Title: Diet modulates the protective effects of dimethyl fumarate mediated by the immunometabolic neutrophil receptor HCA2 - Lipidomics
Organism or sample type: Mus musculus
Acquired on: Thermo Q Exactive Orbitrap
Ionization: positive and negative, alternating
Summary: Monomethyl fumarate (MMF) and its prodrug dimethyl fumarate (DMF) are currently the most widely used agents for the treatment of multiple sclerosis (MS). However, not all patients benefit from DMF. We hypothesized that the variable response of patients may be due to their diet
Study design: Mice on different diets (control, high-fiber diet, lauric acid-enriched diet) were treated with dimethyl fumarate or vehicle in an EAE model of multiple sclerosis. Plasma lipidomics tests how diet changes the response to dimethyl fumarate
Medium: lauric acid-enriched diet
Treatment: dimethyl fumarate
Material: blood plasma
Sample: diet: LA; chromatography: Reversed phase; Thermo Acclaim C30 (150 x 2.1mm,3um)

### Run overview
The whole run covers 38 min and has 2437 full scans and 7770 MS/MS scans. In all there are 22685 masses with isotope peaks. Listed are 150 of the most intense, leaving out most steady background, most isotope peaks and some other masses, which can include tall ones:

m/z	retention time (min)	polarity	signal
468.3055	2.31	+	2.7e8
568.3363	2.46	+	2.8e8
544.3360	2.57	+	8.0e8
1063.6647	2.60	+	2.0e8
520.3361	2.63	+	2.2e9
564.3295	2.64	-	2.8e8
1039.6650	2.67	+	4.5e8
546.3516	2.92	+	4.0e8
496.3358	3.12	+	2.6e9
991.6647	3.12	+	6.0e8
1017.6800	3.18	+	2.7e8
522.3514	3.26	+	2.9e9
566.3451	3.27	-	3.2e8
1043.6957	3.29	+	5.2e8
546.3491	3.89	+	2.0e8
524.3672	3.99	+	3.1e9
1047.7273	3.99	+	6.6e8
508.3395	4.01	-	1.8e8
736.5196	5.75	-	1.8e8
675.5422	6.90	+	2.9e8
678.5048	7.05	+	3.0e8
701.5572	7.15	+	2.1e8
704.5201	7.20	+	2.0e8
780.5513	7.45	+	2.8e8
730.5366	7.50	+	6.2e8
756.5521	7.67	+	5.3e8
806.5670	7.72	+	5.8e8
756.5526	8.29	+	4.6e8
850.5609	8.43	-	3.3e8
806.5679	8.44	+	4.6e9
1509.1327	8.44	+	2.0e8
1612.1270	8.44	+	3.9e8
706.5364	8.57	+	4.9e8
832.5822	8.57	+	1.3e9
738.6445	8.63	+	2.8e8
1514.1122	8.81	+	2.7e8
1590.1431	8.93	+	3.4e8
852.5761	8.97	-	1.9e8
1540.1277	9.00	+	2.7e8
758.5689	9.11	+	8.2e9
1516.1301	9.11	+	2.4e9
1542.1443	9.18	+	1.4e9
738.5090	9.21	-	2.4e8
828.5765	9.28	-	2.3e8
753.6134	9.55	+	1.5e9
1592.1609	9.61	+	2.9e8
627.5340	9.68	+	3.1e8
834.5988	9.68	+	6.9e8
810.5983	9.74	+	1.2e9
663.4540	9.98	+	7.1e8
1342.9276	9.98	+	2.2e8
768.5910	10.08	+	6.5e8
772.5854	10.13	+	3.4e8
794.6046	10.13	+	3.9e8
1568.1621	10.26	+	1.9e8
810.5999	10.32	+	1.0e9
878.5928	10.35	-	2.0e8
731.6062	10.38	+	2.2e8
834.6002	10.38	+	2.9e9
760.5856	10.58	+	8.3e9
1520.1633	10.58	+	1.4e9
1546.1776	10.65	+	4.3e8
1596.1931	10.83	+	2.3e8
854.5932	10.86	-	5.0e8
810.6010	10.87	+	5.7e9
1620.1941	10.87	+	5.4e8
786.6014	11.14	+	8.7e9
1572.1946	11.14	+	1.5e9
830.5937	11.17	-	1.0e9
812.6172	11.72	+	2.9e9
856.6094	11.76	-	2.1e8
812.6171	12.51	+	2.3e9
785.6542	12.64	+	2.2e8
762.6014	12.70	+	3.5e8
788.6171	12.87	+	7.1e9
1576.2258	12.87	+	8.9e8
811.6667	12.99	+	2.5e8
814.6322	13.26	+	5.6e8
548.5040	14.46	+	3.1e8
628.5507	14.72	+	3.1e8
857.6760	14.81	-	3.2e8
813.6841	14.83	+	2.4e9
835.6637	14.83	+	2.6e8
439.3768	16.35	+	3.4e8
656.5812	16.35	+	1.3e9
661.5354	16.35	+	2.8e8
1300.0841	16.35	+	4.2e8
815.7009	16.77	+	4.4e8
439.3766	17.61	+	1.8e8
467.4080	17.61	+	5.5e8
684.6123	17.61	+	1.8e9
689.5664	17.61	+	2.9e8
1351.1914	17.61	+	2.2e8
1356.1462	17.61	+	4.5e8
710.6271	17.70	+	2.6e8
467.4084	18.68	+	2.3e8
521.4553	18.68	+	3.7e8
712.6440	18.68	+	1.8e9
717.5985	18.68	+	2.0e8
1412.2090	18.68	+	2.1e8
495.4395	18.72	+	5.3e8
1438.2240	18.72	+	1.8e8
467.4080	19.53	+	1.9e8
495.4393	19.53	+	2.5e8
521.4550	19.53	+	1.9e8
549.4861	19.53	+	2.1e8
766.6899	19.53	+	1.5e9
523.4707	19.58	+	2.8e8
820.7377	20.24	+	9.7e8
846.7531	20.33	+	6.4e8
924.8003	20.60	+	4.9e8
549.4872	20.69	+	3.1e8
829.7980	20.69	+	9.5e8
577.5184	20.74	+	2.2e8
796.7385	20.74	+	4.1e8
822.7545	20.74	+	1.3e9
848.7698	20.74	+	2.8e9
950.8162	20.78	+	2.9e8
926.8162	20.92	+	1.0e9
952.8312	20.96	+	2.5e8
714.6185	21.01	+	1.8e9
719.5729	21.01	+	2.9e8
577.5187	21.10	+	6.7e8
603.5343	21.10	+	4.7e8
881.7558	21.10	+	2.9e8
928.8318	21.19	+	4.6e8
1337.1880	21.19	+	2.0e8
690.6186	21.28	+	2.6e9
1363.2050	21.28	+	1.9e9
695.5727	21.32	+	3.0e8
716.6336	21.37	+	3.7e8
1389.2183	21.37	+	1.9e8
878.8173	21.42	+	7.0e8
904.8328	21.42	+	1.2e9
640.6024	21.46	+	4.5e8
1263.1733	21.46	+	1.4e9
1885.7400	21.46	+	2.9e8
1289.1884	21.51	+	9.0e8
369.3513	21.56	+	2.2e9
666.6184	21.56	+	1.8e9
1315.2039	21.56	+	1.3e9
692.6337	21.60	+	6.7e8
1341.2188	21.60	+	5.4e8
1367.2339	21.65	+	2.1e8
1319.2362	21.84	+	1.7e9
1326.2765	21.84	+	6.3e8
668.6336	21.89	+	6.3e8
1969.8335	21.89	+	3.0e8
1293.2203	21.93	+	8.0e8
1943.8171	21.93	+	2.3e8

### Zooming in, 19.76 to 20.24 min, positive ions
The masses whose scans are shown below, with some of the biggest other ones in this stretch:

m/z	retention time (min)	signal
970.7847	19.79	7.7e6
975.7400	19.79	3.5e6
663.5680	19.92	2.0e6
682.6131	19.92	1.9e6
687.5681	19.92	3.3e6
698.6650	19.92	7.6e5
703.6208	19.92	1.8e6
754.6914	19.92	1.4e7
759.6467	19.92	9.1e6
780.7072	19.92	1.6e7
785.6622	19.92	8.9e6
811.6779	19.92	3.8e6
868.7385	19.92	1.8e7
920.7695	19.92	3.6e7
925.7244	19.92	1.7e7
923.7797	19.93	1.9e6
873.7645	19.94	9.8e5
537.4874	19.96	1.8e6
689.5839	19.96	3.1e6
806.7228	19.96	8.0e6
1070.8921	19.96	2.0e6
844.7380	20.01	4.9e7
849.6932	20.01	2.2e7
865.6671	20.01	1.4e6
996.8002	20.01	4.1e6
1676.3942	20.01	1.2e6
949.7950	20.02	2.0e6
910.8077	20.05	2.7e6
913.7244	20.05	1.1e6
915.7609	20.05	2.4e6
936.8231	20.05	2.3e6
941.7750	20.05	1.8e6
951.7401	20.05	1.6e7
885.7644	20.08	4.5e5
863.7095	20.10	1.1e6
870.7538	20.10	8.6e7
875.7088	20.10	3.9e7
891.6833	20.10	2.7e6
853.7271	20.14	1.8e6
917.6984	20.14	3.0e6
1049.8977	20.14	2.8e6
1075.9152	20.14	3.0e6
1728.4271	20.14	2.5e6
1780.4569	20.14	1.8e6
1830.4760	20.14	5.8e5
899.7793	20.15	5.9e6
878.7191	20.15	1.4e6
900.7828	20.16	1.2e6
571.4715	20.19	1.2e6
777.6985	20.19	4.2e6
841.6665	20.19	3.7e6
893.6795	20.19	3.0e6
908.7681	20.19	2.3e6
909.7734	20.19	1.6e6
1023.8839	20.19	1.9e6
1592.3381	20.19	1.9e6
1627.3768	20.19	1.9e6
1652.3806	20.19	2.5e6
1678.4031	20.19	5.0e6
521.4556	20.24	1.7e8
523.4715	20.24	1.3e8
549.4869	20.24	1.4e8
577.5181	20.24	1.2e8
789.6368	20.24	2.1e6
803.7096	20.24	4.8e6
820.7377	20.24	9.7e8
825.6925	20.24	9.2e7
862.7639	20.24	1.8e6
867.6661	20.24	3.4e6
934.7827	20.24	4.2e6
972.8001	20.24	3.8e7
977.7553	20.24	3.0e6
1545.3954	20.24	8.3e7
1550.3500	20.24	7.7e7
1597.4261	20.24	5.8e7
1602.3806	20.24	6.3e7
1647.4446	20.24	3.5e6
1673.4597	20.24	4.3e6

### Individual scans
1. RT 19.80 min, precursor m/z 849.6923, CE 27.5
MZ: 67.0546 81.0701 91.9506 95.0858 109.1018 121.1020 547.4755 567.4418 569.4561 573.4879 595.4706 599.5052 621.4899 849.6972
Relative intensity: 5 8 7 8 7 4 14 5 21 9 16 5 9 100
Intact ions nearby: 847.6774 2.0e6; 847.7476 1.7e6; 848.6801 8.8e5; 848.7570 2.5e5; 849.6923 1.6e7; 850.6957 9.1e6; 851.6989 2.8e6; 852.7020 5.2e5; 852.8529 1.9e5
Ion formula probably C53H94NaO6+.
Peak formulas, by exact mass:
- m/z 67.0546 C5H7+
- m/z 81.0701 C6H9+
- m/z 95.0858 C7H11+
- m/z 109.1018 C8H13+
- m/z 121.1020 C9H13+
- m/z 621.4899 C39H66NaO4+
- m/z 849.6972 C53H94NaO6+ precursor

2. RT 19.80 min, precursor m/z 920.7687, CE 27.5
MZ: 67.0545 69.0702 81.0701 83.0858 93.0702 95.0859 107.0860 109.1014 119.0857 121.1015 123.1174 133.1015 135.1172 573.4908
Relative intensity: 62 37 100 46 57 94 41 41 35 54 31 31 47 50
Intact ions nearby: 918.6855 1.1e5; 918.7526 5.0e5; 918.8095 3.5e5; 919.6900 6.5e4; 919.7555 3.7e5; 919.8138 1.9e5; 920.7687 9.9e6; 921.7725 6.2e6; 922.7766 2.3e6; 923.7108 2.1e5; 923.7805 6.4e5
[M+NH4]+ of TG 56:8, C59H98O6 (rule-based lipid annotation). Only the total of carbons and double bonds is known.
Peak formulas, by exact mass:
- m/z 67.0545 C5H7+
- m/z 69.0702 C5H9+
- m/z 81.0701 C6H9+
- m/z 83.0858 C6H11+
- m/z 93.0702 C7H9+
- m/z 95.0859 C7H11+
- m/z 107.0860 C8H11+
- m/z 109.1014 C8H13+
- m/z 119.0857 C9H11+
- m/z 121.1015 C9H13+
- m/z 123.1174 C9H15+
- m/z 133.1015 C10H13+
- m/z 135.1172 C10H15+
- m/z 573.4908 C37H65O4+

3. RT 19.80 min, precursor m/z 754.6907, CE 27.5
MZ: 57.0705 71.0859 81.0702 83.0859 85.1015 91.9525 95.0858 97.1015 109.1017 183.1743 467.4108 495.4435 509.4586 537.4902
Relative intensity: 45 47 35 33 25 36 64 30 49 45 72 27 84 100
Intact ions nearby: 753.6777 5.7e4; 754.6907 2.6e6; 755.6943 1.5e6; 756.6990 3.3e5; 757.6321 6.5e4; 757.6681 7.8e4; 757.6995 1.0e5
triacylglycerol; TG 43:0; C46H88O6; [M+NH4]+. Sum composition; the individual chains are not resolved.
Peak formulas, by exact mass:
- m/z 57.0705 C4H9+
- m/z 71.0859 C5H11+
- m/z 81.0702 C6H9+
- m/z 83.0859 C6H11+
- m/z 85.1015 C6H13+
- m/z 95.0858 C7H11+
- m/z 97.1015 C7H13+
- m/z 109.1017 C8H13+
- m/z 183.1743 C12H23O+
- m/z 467.4108 C29H55O4+
- m/z 495.4435 C31H59O4+
- m/z 509.4586 C32H61O4+
- m/z 537.4902 C34H65O4+

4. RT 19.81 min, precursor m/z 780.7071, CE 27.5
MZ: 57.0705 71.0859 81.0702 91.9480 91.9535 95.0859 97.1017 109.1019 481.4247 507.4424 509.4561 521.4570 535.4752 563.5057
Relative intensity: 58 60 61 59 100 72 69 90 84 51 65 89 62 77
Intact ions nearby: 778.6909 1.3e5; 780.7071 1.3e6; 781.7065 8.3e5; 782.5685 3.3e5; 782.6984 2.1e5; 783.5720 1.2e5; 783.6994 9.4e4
Level 3: TG 45:1 | C48H90O6 | [M+NH4]+.
Peak formulas, by exact mass:
- m/z 57.0705 C4H9+
- m/z 71.0859 C5H11+
- m/z 81.0702 C6H9+
- m/z 95.0859 C7H11+
- m/z 97.1017 C7H13+
- m/z 109.1019 C8H13+
- m/z 481.4247 C30H57O4+
- m/z 507.4424 C32H59O4+
- m/z 509.4561 C32H61O4+
- m/z 521.4570 C33H61O4+
- m/z 535.4752 C34H63O4+
- m/z 563.5057 C36H67O4+

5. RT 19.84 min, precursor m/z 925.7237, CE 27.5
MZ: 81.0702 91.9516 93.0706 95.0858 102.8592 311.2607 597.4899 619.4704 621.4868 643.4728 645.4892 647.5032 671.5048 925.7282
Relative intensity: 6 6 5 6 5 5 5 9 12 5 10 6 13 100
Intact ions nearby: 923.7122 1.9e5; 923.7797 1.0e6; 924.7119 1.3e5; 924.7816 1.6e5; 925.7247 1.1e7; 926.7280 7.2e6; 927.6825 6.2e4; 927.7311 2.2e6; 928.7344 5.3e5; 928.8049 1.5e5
Appears at about the same time as scan 2, and together they fit one molecule, C59H98O6, as [M+NH4]+ there and [M+Na]+ here. The ion is then C59H98NaO6+.
Peak formulas, by exact mass:
- m/z 81.0702 C6H9+
- m/z 93.0706 C7H9+
- m/z 95.0858 C7H11+
- m/z 311.2607 C19H35O3+
- m/z 925.7282 C59H98NaO6+ precursor

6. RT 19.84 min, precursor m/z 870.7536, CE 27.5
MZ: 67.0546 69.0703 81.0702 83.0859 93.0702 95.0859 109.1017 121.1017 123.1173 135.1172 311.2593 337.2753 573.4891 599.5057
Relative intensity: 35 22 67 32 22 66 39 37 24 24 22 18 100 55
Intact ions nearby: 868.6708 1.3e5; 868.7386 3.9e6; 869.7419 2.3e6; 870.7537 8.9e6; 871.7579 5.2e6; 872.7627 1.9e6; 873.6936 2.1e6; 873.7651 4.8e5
triacylglycerol; TG 52:5; C55H96O6; [M+NH4]+.
Peak formulas, by exact mass:
- m/z 67.0546 C5H7+
- m/z 69.0703 C5H9+
- m/z 81.0702 C6H9+
- m/z 83.0859 C6H11+
- m/z 93.0702 C7H9+
- m/z 95.0859 C7H11+
- m/z 109.1017 C8H13+
- m/z 121.1017 C9H13+
- m/z 123.1173 C9H15+
- m/z 135.1172 C10H15+
- m/z 311.2593 C19H35O3+
- m/z 337.2753 C21H37O3+
- m/z 573.4891 C37H65O4+
- m/z 599.5057 C39H67O4+

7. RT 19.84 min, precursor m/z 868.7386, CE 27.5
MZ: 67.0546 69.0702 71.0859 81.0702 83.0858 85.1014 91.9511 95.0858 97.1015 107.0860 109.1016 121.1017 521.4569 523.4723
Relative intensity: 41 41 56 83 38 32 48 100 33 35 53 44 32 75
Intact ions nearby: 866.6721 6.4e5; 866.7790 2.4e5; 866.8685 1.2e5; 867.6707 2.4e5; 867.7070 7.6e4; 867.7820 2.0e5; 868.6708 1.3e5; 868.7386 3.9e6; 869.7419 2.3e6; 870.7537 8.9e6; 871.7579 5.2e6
[M+NH4]+ of TG 52:6, C55H94O6 (rule-based lipid annotation). Only the total of carbons and double bonds is known.
Peak formulas, by exact mass:
- m/z 67.0546 C5H7+
- m/z 69.0702 C5H9+
- m/z 71.0859 C5H11+
- m/z 81.0702 C6H9+
- m/z 83.0858 C6H11+
- m/z 85.1014 C6H13+
- m/z 95.0858 C7H11+
- m/z 97.1015 C7H13+
- m/z 107.0860 C8H11+
- m/z 109.1016 C8H13+
- m/z 121.1017 C9H13+
- m/z 521.4569 C33H61O4+
- m/z 523.4723 C33H63O4+

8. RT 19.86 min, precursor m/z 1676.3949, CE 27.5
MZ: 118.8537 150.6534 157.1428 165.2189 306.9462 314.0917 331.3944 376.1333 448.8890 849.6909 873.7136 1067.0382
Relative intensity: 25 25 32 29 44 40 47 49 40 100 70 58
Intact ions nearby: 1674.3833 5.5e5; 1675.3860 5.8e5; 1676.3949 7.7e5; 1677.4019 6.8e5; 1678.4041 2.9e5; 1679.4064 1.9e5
Appears at about the same time as scan 1, and the two masses fit one molecule, C53H94O6, as [M+Na]+ there and [2M+Na]+ here. The ion is then C106H188NaO12+.

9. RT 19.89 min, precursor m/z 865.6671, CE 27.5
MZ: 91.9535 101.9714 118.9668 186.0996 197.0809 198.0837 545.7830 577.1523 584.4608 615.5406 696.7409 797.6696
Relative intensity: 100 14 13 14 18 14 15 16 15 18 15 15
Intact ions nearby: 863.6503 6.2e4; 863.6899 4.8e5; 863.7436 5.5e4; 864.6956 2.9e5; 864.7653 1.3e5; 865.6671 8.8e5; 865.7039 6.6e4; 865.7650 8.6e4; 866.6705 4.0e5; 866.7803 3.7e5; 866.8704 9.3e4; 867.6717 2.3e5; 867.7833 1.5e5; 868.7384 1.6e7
Comes out with scan 1, and the two masses fit one molecule, C53H94O6, as [M+Na]+ there and [M+K]+ here. That would make the ion C53H94KO6+.

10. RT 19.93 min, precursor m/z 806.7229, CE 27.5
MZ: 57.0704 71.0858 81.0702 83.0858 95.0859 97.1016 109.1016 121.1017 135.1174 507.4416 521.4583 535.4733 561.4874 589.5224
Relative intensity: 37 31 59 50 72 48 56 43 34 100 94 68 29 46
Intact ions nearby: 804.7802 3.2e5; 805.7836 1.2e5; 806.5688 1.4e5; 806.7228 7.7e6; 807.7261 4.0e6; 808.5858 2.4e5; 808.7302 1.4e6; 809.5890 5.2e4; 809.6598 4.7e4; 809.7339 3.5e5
Lipid: TG 47:2 (C50H92O6, [M+NH4]+). Only the total of carbons and double bonds is known.
Peak formulas, by exact mass:
- m/z 57.0704 C4H9+
- m/z 71.0858 C5H11+
- m/z 81.0702 C6H9+
- m/z 83.0858 C6H11+
- m/z 95.0859 C7H11+
- m/z 97.1016 C7H13+
- m/z 109.1016 C8H13+
- m/z 121.1017 C9H13+
- m/z 135.1174 C10H15+
- m/z 507.4416 C32H59O4+
- m/z 521.4583 C33H61O4+
- m/z 535.4733 C34H63O4+
- m/z 561.4874 C36H65O4+
- m/z 589.5224 C38H69O4+

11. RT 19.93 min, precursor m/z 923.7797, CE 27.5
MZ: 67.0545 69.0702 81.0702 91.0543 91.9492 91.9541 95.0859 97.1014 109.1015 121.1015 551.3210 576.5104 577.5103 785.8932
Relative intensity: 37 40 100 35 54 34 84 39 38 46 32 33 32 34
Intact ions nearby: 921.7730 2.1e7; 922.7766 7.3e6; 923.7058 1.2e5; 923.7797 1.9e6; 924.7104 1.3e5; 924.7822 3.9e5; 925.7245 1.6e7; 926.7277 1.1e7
Composition C58H103N2O6+; not identified further. This ion alone may not settle the call. (p = 0.93).
Peak formulas, by exact mass:
- m/z 67.0545 C5H7+
- m/z 69.0702 C5H9+
- m/z 81.0702 C6H9+
- m/z 91.0543 C7H7+
- m/z 95.0859 C7H11+
- m/z 97.1014 C7H13+
- m/z 109.1015 C8H13+
- m/z 121.1015 C9H13+
- m/z 577.5103 C39H65N2O+

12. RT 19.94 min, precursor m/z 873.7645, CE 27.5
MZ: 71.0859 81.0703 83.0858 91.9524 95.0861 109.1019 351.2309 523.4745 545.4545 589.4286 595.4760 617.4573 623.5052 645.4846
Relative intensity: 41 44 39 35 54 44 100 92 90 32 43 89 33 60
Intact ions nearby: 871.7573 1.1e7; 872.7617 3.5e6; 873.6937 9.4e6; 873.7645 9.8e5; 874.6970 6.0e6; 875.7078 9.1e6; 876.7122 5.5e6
Composition C54H101N2O6+; not identified further. This ion alone may not settle the call. (p = 0.92).
Peak formulas, by exact mass:
- m/z 71.0859 C5H11+
- m/z 81.0703 C6H9+
- m/z 83.0858 C6H11+
- m/z 95.0861 C7H11+
- m/z 109.1019 C8H13+
- m/z 523.4745 C33H63O4+
- m/z 595.4760 C34H63N2O6+
- m/z 623.5052 C36H67N2O6+

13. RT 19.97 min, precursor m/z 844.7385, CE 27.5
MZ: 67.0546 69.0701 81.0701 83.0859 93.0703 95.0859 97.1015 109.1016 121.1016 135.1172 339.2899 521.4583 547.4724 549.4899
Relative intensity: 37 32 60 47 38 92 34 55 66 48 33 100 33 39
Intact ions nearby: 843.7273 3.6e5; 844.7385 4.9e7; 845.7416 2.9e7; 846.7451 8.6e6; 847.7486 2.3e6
Elutes with scan 1, and the two masses fit one molecule, C53H94O6, as [M+Na]+ there and [M+NH4]+ here. Level 3: TG 50:4 | C53H94O6 | [M+NH4]+.
Peak formulas, by exact mass:
- m/z 67.0546 C5H7+
- m/z 69.0701 C5H9+
- m/z 81.0701 C6H9+
- m/z 83.0859 C6H11+
- m/z 93.0703 C7H9+
- m/z 95.0859 C7H11+
- m/z 97.1015 C7H13+
- m/z 109.1016 C8H13+
- m/z 121.1016 C9H13+
- m/z 135.1172 C10H15+
- m/z 339.2899 C21H39O3+
- m/z 521.4583 C33H61O4+
- m/z 547.4724 C35H63O4+
- m/z 549.4899 C35H65O4+

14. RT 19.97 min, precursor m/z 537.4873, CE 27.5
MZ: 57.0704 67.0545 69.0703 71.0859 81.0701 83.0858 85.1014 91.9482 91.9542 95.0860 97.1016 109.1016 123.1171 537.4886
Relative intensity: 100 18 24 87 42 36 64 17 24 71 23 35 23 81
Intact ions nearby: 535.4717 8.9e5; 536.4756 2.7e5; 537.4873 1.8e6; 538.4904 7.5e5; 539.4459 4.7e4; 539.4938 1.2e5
Ion formula probably C34H65O4+.
Peak formulas, by exact mass:
- m/z 57.0704 C4H9+
- m/z 67.0545 C5H7+
- m/z 69.0703 C5H9+
- m/z 71.0859 C5H11+
- m/z 81.0701 C6H9+
- m/z 83.0858 C6H11+
- m/z 85.1014 C6H13+
- m/z 95.0860 C7H11+
- m/z 97.1016 C7H13+
- m/z 109.1016 C8H13+
- m/z 123.1171 C9H15+
- m/z 537.4886 C34H65O4+ precursor

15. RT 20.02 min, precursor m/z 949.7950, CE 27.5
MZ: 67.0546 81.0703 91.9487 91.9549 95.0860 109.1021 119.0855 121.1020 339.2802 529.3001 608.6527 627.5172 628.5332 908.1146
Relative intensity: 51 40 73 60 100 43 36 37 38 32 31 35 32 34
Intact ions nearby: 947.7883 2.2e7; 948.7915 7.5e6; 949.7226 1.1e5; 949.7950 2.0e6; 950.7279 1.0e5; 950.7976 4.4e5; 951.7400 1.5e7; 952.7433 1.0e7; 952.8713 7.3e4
Composition C60H105N2O6+; not identified further. This ion alone may not settle the call. (p = 0.93).
Peak formulas, by exact mass:
- m/z 67.0546 C5H7+
- m/z 81.0703 C6H9+
- m/z 95.0860 C7H11+
- m/z 109.1021 C8H13+
- m/z 119.0855 C9H11+
- m/z 121.1020 C9H13+
- m/z 339.2802 C23H35N2+
- m/z 627.5172 C39H67N2O4+
- m/z 628.5332 C40H70NO4+

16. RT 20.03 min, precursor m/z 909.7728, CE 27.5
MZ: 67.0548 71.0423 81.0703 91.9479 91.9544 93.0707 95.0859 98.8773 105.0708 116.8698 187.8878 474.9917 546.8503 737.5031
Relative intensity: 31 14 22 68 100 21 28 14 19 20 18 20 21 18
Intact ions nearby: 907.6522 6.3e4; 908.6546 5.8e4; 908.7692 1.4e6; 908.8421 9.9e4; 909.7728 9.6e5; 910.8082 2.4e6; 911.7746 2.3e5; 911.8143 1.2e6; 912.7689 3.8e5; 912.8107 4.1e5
Ion formula probably C58H102NO6+. The selected precursor is its M+1 isotope peak.

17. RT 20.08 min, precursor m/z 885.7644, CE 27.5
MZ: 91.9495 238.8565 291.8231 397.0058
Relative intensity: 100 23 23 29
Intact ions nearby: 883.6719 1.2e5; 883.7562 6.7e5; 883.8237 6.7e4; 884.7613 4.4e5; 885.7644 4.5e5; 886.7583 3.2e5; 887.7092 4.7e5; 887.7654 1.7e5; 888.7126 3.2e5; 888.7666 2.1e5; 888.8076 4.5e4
Ion formula probably C55H101N2O6+. This ion alone may not settle the call. Some main peaks are unassigned, so the spectrum may be mixed.

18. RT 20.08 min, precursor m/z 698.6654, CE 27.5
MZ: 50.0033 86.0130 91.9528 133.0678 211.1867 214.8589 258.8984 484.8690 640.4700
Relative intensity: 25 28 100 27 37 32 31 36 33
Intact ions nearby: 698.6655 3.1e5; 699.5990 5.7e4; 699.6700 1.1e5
Ion formula probably C43H88NO5+. A better scan would help confirm this. Some main peaks are unassigned, so the spectrum may be mixed.

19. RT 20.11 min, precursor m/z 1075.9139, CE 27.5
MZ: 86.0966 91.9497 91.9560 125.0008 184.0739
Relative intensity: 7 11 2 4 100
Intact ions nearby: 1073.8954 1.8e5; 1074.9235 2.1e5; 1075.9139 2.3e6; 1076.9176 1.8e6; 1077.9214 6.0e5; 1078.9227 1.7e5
Tentatively CCCCCC=CCC=CCCCCCCCCCCCC(=O)NC(COP(=O)([O-])OCC[N+](C)(C)C)C(C=CCCCCCCCCCCCCC)OC(=O)CCCCCCCCCC=CCCCCCCCC or a related isomer (C65H123N2O7P, [M+H]+). (p = 0.51).
Peak formulas, by exact mass:
- m/z 86.0966 C5H12N+
- m/z 184.0739 C5H15NO4P+

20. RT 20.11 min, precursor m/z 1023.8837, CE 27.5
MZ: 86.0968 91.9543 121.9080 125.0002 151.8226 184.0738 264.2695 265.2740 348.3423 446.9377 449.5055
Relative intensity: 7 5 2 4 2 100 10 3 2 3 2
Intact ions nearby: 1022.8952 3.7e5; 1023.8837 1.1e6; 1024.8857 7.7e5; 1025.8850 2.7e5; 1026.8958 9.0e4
Tentatively CCCCCCCCC=CCCCCCC(=O)NC(COP(=O)([O-])OCC[N+](C)(C)C)C(C=CCCCCCCCCCCC)OC(=O)CCCCCCCCCCCCCCCCCCCCCCC or a related isomer (C61H119N2O7P, [M+H]+). (p = 0.51).
Peak formulas, by exact mass:
- m/z 86.0968 C5H12N+
- m/z 184.0738 C5H15NO4P+
- m/z 264.2695 C18H34N+

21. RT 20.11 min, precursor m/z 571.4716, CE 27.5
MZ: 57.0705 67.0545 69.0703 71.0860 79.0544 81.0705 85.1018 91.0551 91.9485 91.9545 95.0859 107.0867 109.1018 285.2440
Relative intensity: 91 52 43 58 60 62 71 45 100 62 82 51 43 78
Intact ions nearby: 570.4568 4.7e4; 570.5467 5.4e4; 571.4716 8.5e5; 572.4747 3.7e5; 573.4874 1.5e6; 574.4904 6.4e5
Composition C35H64NaO4+; not identified further. This ion alone may not settle the call. (p = 0.95).
Peak formulas, by exact mass:
- m/z 57.0705 C4H9+
- m/z 67.0545 C5H7+
- m/z 69.0703 C5H9+
- m/z 71.0860 C5H11+
- m/z 79.0544 C6H7+
- m/z 81.0705 C6H9+
- m/z 85.1018 C6H13+
- m/z 91.0551 C7H7+
- m/z 95.0859 C7H11+
- m/z 107.0867 C8H11+
- m/z 109.1018 C8H13+
- m/z 285.2440 C17H33O3+

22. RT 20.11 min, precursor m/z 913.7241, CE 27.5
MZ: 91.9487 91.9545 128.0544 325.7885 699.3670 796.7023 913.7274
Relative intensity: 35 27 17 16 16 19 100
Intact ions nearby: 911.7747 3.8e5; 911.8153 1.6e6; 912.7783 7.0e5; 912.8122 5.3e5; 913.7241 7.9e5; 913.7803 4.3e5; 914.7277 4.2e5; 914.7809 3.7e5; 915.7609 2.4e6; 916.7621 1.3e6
Ion formula probably C58H98NaO6+. This ion alone may not settle the call.

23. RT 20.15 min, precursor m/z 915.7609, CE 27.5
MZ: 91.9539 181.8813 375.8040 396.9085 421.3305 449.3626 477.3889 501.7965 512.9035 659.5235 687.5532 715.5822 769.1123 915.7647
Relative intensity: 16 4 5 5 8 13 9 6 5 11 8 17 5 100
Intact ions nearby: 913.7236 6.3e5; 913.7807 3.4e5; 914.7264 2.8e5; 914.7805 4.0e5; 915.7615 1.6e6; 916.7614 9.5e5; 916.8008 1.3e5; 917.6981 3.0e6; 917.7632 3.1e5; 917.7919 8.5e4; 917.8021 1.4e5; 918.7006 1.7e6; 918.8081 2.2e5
Ion formula probably C55H104NaO8+.
Peak formulas, by exact mass:
- m/z 477.3889 C28H54NaO4+
- m/z 659.5235 C39H72NaO6+
- m/z 687.5532 C41H76NaO6+
- m/z 715.5822 C43H80NaO6+
- m/z 915.7647 C55H104NaO8+ precursor

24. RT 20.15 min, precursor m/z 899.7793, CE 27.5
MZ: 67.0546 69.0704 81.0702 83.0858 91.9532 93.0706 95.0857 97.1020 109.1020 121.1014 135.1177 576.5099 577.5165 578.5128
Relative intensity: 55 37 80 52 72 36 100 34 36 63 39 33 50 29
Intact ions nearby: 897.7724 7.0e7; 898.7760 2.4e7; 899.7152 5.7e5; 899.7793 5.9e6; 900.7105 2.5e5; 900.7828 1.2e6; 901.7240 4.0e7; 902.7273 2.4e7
Ion formula probably C56H103N2O6+. This ion alone may not settle the call. (p = 0.65).
Peak formulas, by exact mass:
- m/z 67.0546 C5H7+
- m/z 69.0704 C5H9+
- m/z 81.0702 C6H9+
- m/z 83.0858 C6H11+
- m/z 93.0706 C7H9+
- m/z 95.0857 C7H11+
- m/z 97.1020 C7H13+
- m/z 109.1020 C8H13+
- m/z 121.1014 C9H13+
- m/z 135.1177 C10H15+
- m/z 578.5128 C36H68NO4+

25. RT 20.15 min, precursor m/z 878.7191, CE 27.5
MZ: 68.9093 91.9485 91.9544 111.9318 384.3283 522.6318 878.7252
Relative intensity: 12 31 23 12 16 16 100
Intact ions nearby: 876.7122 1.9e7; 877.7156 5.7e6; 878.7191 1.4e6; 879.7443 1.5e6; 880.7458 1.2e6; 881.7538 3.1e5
Ion formula probably C54H97NNaO6+. This ion alone may not settle the call.

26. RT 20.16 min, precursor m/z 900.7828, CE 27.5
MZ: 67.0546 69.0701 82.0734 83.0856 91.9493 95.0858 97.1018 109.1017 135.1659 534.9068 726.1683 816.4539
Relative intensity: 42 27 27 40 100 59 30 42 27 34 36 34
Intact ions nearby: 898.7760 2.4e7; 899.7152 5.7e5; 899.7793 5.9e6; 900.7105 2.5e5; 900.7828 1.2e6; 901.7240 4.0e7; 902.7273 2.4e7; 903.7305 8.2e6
Ion formula probably C57H104NO6+. The selected precursor is its M+2 isotope peak.

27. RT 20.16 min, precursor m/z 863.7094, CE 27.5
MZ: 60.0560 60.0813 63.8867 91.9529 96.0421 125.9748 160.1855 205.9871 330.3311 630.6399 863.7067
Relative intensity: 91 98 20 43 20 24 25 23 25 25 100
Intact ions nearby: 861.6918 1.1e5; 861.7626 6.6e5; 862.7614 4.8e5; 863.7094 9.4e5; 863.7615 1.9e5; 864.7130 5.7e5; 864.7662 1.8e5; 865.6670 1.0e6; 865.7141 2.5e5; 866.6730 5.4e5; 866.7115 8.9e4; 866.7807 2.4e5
Composition C54H96NaO6+; not identified further. A better scan would help confirm this. Some main peaks are unassigned, so the spectrum may be mixed.

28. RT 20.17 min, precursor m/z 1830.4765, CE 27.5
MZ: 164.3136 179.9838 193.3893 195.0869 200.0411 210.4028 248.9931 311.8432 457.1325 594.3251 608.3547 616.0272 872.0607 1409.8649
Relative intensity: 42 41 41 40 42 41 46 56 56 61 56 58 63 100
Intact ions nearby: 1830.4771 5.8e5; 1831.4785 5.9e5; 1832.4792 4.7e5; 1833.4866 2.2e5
Ion formula probably C120H197O12+. This ion alone may not settle the call. Some main peaks are unassigned, so the spectrum may be mixed.

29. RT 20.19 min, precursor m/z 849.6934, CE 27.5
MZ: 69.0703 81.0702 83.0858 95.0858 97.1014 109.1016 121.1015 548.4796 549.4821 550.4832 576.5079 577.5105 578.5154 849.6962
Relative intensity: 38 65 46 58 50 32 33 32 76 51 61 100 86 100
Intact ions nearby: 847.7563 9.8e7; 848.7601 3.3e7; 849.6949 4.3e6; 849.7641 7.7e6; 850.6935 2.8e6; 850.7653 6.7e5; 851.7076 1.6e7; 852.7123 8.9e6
This mass peaks at the same time as that of scan 13, and the two masses fit one molecule, C53H94O6, as [M+NH4]+ there and [M+Na]+ here. That would make the ion C53H94NaO6+.
Peak formulas, by exact mass:
- m/z 69.0703 C5H9+
- m/z 81.0702 C6H9+
- m/z 83.0858 C6H11+
- m/z 95.0858 C7H11+
- m/z 97.1014 C7H13+
- m/z 109.1016 C8H13+
- m/z 121.1015 C9H13+
- m/z 549.4821 C33H66NaO4+
- m/z 849.6962 C53H94NaO6+ precursor

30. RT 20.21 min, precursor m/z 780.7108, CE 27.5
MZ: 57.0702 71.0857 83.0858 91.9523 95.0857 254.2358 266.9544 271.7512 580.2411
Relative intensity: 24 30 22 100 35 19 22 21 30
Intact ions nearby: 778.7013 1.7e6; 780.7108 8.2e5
Ion formula probably C48H94NO6+. A better scan would help confirm this. Some main peaks are unassigned, so the spectrum may be mixed.

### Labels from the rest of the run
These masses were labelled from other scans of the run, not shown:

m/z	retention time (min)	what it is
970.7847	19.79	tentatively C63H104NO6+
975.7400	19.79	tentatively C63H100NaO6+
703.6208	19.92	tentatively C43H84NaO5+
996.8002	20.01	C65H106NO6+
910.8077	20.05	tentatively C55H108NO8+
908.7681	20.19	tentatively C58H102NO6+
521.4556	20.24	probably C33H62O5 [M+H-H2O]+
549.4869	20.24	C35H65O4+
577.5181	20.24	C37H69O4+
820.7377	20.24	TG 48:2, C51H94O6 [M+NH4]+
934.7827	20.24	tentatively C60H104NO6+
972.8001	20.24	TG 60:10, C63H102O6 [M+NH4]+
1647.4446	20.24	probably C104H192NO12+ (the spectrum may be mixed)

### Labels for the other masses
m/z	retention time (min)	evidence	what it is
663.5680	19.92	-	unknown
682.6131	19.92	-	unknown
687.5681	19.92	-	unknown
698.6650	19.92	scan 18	tentatively C43H88NO5+ (the spectrum may be mixed)
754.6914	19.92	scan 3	TG 43:0, C46H88O6 [M+NH4]+
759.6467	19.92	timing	probably [M+Na]+ of the molecule that gives 754.6914 (TG 43:0)
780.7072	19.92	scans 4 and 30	TG 45:1, C48H90O6 [M+NH4]+
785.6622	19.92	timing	probably [M+Na]+ of the molecule that gives 780.7072 (TG 45:1)
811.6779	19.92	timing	probably [M+Na]+ of the molecule that gives 806.7228 (TG 47:2)
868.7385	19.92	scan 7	TG 52:6, C55H94O6 [M+NH4]+
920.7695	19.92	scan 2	TG 56:8, C59H98O6 [M+NH4]+
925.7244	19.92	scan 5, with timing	probably [M+Na]+ of the molecule that gives 920.7695 (TG 56:8)
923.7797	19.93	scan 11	probably C58H103N2O6+
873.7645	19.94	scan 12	probably C54H101N2O6+
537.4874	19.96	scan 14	tentatively C34H65O4+
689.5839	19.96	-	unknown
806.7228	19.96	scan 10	TG 47:2, C50H92O6 [M+NH4]+
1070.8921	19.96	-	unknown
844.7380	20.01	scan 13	TG 50:4, C53H94O6 [M+NH4]+
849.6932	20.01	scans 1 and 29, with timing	probably [M+Na]+ of the molecule that gives 844.7380 (TG 50:4)
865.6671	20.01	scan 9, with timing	probably [M+K]+ of the molecule that gives 844.7380 (TG 50:4)
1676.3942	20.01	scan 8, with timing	probably [2M+Na]+ of the molecule that gives 844.7380 (TG 50:4)
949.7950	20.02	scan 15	probably C60H105N2O6+
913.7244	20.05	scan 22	tentatively C58H98NaO6+
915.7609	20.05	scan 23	tentatively C55H104NaO8+
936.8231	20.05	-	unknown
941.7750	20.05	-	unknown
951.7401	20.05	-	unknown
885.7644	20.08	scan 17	tentatively C55H101N2O6+ (the spectrum may be mixed)
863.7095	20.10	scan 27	probably C54H96NaO6+ (the spectrum may be mixed)
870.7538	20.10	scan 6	TG 52:5, C55H96O6 [M+NH4]+
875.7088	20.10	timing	probably [M+Na]+ of the molecule that gives 870.7538 (TG 52:5)
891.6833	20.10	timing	probably [M+K]+ of the molecule that gives 870.7538 (TG 52:5)
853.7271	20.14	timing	probably [M+H]+ of the molecule that gives 870.7538 (TG 52:5)
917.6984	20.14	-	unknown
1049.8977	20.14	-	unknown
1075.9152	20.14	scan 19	tentatively CCCCCC=CCC=CCCCCCCCCCCCC(=O)NC(COP(=O)([O-])OCC[N+](C)(C)C)C(C=CCCCCCCCCCCCCC)OC(=O)CCCCCCCCCC=CCCCCCCCC or an isomer, C65H123N2O7P [M+H]+
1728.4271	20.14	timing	probably [2M+Na]+ of the molecule that gives 870.7538 (TG 52:5)
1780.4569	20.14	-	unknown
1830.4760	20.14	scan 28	tentatively C120H197O12+ (the spectrum may be mixed)
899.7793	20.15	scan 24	tentatively C56H103N2O6+
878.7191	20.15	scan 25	tentatively C54H97NNaO6+
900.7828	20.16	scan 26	perhaps an isotope peak of C57H104NO6+
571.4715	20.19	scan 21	probably C35H64NaO4+
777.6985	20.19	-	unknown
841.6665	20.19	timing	probably [M+K]+ of the molecule that gives 820.7377 (TG 48:2)
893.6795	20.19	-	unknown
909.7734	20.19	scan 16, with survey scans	probably an isotope peak of 908.7681
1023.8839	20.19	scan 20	tentatively CCCCCCCCC=CCCCCCC(=O)NC(COP(=O)([O-])OCC[N+](C)(C)C)C(C=CCCCCCCCCCCC)OC(=O)CCCCCCCCCCCCCCCCCCCCCCC or an isomer, C61H119N2O7P [M+H]+
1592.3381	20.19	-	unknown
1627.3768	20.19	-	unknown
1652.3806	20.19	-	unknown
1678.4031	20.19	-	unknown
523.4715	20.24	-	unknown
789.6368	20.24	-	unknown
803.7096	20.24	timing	probably [M+H]+ of the molecule that gives 820.7377 (TG 48:2)
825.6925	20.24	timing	probably [M+Na]+ of the molecule that gives 820.7377 (TG 48:2)
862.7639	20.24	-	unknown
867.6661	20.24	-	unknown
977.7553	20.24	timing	probably [M+Na]+ of the molecule that gives 972.8001 (TG 60:10)
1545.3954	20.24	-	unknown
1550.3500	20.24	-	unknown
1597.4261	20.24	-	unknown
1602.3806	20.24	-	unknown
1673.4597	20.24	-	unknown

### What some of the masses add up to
- At 19.92 min, 2 masses probably come from one molecule, TG 56:8 (C59H98O6): 920.7695 [M+NH4]+ and 925.7244 [M+Na]+.
- At 19.92 min, 2 masses probably come from one molecule, TG 45:1 (C48H90O6): 780.7072 [M+NH4]+ and 785.6622 [M+Na]+.
- At 19.92 min, 2 masses probably come from one molecule, TG 43:0 (C46H88O6): 754.6914 [M+NH4]+ and 759.6467 [M+Na]+.
- At 19.96 min, 2 masses probably come from one molecule, TG 47:2 (C50H92O6): 806.7228 [M+NH4]+ and 811.6779 [M+Na]+.
- At 20.01 min, 4 masses probably come from one molecule, TG 50:4 (C53H94O6): 844.7380 [M+NH4]+, 849.6932 [M+Na]+, 865.6671 [M+K]+ and 1676.3942 [2M+Na]+.
- At 20.10 min, 5 masses probably come from one molecule, TG 52:5 (C55H96O6): 870.7538 [M+NH4]+, 853.7271 [M+H]+, 875.7088 [M+Na]+, 891.6833 [M+K]+ and 1728.4271 [2M+Na]+.
- At 20.24 min, 4 masses probably come from one molecule, TG 48:2 (C51H94O6): 820.7377 [M+NH4]+, 803.7096 [M+H]+, 825.6925 [M+Na]+ and 841.6665 [M+K]+.
- At 20.24 min, 2 masses probably come from one molecule, TG 60:10 (C63H102O6): 972.8001 [M+NH4]+ and 977.7553 [M+Na]+.